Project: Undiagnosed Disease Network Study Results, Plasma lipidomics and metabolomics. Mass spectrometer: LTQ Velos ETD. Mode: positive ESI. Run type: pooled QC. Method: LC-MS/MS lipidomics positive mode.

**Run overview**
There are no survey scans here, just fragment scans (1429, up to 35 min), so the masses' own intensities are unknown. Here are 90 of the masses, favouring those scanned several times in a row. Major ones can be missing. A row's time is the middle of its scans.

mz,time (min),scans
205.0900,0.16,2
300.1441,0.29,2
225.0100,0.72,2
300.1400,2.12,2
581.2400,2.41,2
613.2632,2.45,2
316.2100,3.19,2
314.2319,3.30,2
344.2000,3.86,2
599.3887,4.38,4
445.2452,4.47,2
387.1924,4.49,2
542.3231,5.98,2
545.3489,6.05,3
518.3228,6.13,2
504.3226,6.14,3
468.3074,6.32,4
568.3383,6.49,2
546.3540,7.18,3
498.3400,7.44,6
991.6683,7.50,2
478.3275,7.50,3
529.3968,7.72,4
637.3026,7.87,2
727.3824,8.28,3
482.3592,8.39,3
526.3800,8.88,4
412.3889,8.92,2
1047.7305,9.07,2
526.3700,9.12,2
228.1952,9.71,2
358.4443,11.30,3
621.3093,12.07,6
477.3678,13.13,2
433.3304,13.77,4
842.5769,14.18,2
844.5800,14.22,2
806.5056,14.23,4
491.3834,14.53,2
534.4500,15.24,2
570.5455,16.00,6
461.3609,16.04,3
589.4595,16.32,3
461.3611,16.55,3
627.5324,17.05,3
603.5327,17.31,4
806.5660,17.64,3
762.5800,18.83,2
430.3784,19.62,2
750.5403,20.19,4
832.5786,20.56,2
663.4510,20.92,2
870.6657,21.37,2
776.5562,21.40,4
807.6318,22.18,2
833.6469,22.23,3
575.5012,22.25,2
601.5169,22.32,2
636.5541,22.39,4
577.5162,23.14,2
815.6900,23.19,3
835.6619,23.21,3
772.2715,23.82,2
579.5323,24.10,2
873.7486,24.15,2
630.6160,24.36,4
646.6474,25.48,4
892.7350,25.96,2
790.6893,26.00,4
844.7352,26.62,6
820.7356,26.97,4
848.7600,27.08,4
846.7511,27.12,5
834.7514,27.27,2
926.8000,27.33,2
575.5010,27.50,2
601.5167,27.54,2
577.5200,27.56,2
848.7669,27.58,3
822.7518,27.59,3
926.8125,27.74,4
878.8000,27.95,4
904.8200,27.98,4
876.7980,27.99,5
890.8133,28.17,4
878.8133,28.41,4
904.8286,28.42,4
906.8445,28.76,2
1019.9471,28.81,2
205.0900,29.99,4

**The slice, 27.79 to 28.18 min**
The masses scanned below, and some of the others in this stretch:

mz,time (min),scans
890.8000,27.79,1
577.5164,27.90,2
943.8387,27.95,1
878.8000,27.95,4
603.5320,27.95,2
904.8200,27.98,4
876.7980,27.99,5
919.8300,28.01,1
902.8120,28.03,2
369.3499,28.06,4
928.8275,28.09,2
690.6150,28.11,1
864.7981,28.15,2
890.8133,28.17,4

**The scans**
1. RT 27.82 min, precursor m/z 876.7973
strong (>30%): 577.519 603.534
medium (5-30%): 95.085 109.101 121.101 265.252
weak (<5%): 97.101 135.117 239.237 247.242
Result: triacylglycerol; TG 52:2; C55H102O6; [M+NH4]+. Sum composition; the individual chains are not resolved.
Annotated peaks: 95.085 C7H11+; 97.101 C7H13+; 109.101 C8H13+; 121.101 C9H13+; 135.117 C10H15+; 239.237 C16H31O+; 247.242 C18H31+; 265.252 C18H33O+; 577.519 C37H69O4+; 603.534 C39H71O4+

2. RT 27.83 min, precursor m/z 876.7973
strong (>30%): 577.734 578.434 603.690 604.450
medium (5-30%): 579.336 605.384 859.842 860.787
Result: Best ion formula, uncertain: C55H106NO6+. A better scan would help confirm this.

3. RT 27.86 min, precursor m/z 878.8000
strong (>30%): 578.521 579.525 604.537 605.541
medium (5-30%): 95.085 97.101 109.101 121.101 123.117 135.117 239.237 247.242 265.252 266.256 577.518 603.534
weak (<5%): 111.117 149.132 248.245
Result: Small ions: 135.117 C10H15+, 123.117 C9H15+, 121.101 C9H13+, 109.101 C8H13+, 97.101 C7H13+, 95.085 C7H11+. No formula scored well. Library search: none.

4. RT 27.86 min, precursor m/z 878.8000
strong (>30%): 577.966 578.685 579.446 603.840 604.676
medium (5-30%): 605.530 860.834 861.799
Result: Best ion formula, uncertain: C55H106NO6+. What was isolated is the M+2 isotope of that ion.

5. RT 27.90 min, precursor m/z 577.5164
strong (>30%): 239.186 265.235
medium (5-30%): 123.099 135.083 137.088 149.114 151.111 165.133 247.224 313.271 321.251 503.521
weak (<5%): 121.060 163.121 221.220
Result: Ion formula C37H69O4+; adduct and structure open. A better scan would help confirm this. Some main peaks are unassigned, so the spectrum may be mixed.

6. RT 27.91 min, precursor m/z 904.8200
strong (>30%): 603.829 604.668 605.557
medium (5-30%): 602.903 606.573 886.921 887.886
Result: Best ion formula, uncertain: C57H108NO6+. What was isolated is the M+2 isotope of that ion.

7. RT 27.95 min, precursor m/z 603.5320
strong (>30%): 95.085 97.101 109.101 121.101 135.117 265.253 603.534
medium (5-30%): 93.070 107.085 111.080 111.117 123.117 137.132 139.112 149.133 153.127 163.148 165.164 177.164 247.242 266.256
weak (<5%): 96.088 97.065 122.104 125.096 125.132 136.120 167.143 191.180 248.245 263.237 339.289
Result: Ion formula C39H71O4+; adduct and structure open. Likely class: Glycerolipids.
Annotated peaks: 93.070 C7H9+; 95.085 C7H11+; 97.065 C6H9O+; 97.101 C7H13+; 107.085 C8H11+; 109.101 C8H13+; 111.080 C7H11O+; 111.117 C8H15+; 121.101 C9H13+; 123.117 C9H15+; 125.096 C8H13O+; 125.132 C9H17+; 135.117 C10H15+; 137.132 C10H17+; 139.112 C9H15O+; 149.133 C11H17+; 153.127 C10H17O+; 163.148 C12H19+; 165.164 C12H21+; 167.143 C11H19O+; 177.164 C13H21+; 191.180 C14H23+; 247.242 C18H31+; 263.237 C18H31O+; 265.253 C18H33O+; 339.289 C21H39O3+; 603.534 C39H71O4+ (precursor)

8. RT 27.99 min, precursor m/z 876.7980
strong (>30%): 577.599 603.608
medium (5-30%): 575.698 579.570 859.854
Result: Best ion formula, uncertain: C55H106NO6+. A better scan would help confirm this.

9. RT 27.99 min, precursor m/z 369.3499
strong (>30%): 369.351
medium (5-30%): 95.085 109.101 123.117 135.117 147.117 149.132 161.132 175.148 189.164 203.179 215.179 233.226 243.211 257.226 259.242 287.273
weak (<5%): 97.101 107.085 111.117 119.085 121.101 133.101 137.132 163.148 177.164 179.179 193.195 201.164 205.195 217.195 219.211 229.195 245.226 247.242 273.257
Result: Ion formula C27H45+; adduct and structure open. Likely class: Steroids and steroid derivatives.
Annotated peaks: 95.085 C7H11+; 97.101 C7H13+; 107.085 C8H11+; 109.101 C8H13+; 111.117 C8H15+; 119.085 C9H11+; 121.101 C9H13+; 123.117 C9H15+; 133.101 C10H13+; 135.117 C10H15+; 137.132 C10H17+; 147.117 C11H15+; 149.132 C11H17+; 161.132 C12H17+; 163.148 C12H19+; 175.148 C13H19+; 177.164 C13H21+; 179.179 C13H23+; 189.164 C14H21+; 193.195 C14H25+; 201.164 C15H21+; 203.179 C15H23+; 205.195 C15H25+; 215.179 C16H23+; 217.195 C16H25+; 219.211 C16H27+; 229.195 C17H25+; 233.226 C17H29+; 243.211 C18H27+; 245.226 C18H29+; 247.242 C18H31+; 257.226 C19H29+; 259.242 C19H31+; 273.257 C20H33+; 287.273 C21H35+; 369.351 C27H45+ (precursor)

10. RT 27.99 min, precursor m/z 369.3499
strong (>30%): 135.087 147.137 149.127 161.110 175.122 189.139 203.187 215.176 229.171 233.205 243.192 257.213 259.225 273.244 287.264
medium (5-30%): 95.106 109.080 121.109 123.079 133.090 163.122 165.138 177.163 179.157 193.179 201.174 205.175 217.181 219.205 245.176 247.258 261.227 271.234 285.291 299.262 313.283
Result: Best ion formula, uncertain: C27H45+. A better scan would help confirm this. Some main peaks are unassigned, so the spectrum may be mixed.

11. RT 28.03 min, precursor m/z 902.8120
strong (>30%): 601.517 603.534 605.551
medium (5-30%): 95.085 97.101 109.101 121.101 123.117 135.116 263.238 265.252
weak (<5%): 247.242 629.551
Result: triacylglycerol; TG 54:3; C57H104O6; [M+NH4]+.
Annotated peaks: 95.085 C7H11+; 97.101 C7H13+; 109.101 C8H13+; 121.101 C9H13+; 123.117 C9H15+; 135.116 C10H15+; 247.242 C18H31+; 263.238 C18H31O+; 265.252 C18H33O+; 601.517 C39H69O4+; 603.534 C39H71O4+; 605.551 C39H73O4+; 629.551 C41H73O4+

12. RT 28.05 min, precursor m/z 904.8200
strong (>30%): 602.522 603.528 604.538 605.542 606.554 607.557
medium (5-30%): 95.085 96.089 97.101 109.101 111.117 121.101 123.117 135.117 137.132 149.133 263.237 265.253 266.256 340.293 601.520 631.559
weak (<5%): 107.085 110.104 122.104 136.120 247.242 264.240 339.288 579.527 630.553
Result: Ion formula C57H108NO6+; adduct and structure open. What was isolated is the M+2 isotope of that ion.

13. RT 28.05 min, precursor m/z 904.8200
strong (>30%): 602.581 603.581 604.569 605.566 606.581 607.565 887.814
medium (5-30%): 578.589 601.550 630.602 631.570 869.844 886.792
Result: Best ion formula, uncertain: C57H108NO6+. What was isolated is the M+2 isotope of that ion.

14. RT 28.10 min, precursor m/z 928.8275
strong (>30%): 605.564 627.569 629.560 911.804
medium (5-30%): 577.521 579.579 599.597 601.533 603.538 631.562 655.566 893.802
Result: Best ion formula, uncertain: C59H110NO6+.
Annotated peaks: 577.521 C37H69O4+; 599.597 C38H79O4+; 627.569 C42H75O3+; 655.566 C43H75O4+; 911.804 C59H107O6+

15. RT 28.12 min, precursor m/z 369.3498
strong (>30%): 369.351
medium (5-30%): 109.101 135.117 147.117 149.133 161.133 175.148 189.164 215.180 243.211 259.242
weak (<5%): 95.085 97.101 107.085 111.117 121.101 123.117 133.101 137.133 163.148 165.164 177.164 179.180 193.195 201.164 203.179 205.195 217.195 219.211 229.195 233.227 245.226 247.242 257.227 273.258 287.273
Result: Ion formula C27H45+; adduct and structure open. Likely class: Steroids and steroid derivatives.
Annotated peaks: 95.085 C7H11+; 97.101 C7H13+; 107.085 C8H11+; 109.101 C8H13+; 111.117 C8H15+; 121.101 C9H13+; 123.117 C9H15+; 133.101 C10H13+; 135.117 C10H15+; 137.133 C10H17+; 147.117 C11H15+; 149.133 C11H17+; 161.133 C12H17+; 163.148 C12H19+; 165.164 C12H21+; 175.148 C13H19+; 177.164 C13H21+; 179.180 C13H23+; 189.164 C14H21+; 193.195 C14H25+; 201.164 C15H21+; 203.179 C15H23+; 205.195 C15H25+; 215.180 C16H23+; 217.195 C16H25+; 219.211 C16H27+; 229.195 C17H25+; 233.227 C17H29+; 243.211 C18H27+; 245.226 C18H29+; 247.242 C18H31+; 257.227 C19H29+; 259.242 C19H31+; 273.258 C20H33+; 287.273 C21H35+; 369.351 C27H45+ (precursor)

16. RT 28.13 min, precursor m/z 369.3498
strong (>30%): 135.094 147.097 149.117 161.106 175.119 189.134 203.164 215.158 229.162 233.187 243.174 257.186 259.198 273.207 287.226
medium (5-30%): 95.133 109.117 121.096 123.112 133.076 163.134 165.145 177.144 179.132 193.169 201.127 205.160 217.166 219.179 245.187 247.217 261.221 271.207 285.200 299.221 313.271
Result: Ion formula C27H45+; adduct and structure open. A better scan would help confirm this. Some main peaks are unassigned, so the spectrum may be mixed.

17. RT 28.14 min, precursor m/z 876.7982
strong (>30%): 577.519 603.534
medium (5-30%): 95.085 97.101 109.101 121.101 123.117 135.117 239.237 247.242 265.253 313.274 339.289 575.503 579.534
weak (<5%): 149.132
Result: Lipid: TG 52:2 (C55H102O6, [M+NH4]+).
Annotated peaks: 95.085 C7H11+; 97.101 C7H13+; 109.101 C8H13+; 121.101 C9H13+; 123.117 C9H15+; 135.117 C10H15+; 149.132 C11H17+; 239.237 C16H31O+; 247.242 C18H31+; 265.253 C18H33O+; 313.274 C19H37O3+; 339.289 C21H39O3+; 575.503 C37H67O4+; 577.519 C37H69O4+; 579.534 C37H71O4+; 603.534 C39H71O4+

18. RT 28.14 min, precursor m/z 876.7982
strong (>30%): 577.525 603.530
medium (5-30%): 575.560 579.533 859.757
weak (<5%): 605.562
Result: Ion formula C55H106NO6+; adduct and structure open.

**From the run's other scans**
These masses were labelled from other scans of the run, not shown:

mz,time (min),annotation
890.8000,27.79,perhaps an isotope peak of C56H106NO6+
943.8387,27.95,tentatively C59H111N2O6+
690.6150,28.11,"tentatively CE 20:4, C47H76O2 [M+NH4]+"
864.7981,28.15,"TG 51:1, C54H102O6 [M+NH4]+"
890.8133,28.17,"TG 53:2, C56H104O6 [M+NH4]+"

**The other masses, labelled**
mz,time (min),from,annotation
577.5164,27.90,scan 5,probably C37H69O4+ (the spectrum may be mixed)
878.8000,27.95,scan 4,perhaps an isotope peak of C55H106NO6+
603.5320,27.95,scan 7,C39H71O4+
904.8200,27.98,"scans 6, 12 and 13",perhaps an isotope peak of C57H108NO6+
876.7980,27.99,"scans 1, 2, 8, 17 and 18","TG 52:2, C55H102O6 [M+NH4]+"
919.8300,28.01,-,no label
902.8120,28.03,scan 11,"TG 54:3, C57H104O6 [M+NH4]+"
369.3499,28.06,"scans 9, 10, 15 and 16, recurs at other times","C27H45+ (perhaps background, or a peak's tail)"
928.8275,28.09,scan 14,tentatively C59H110NO6+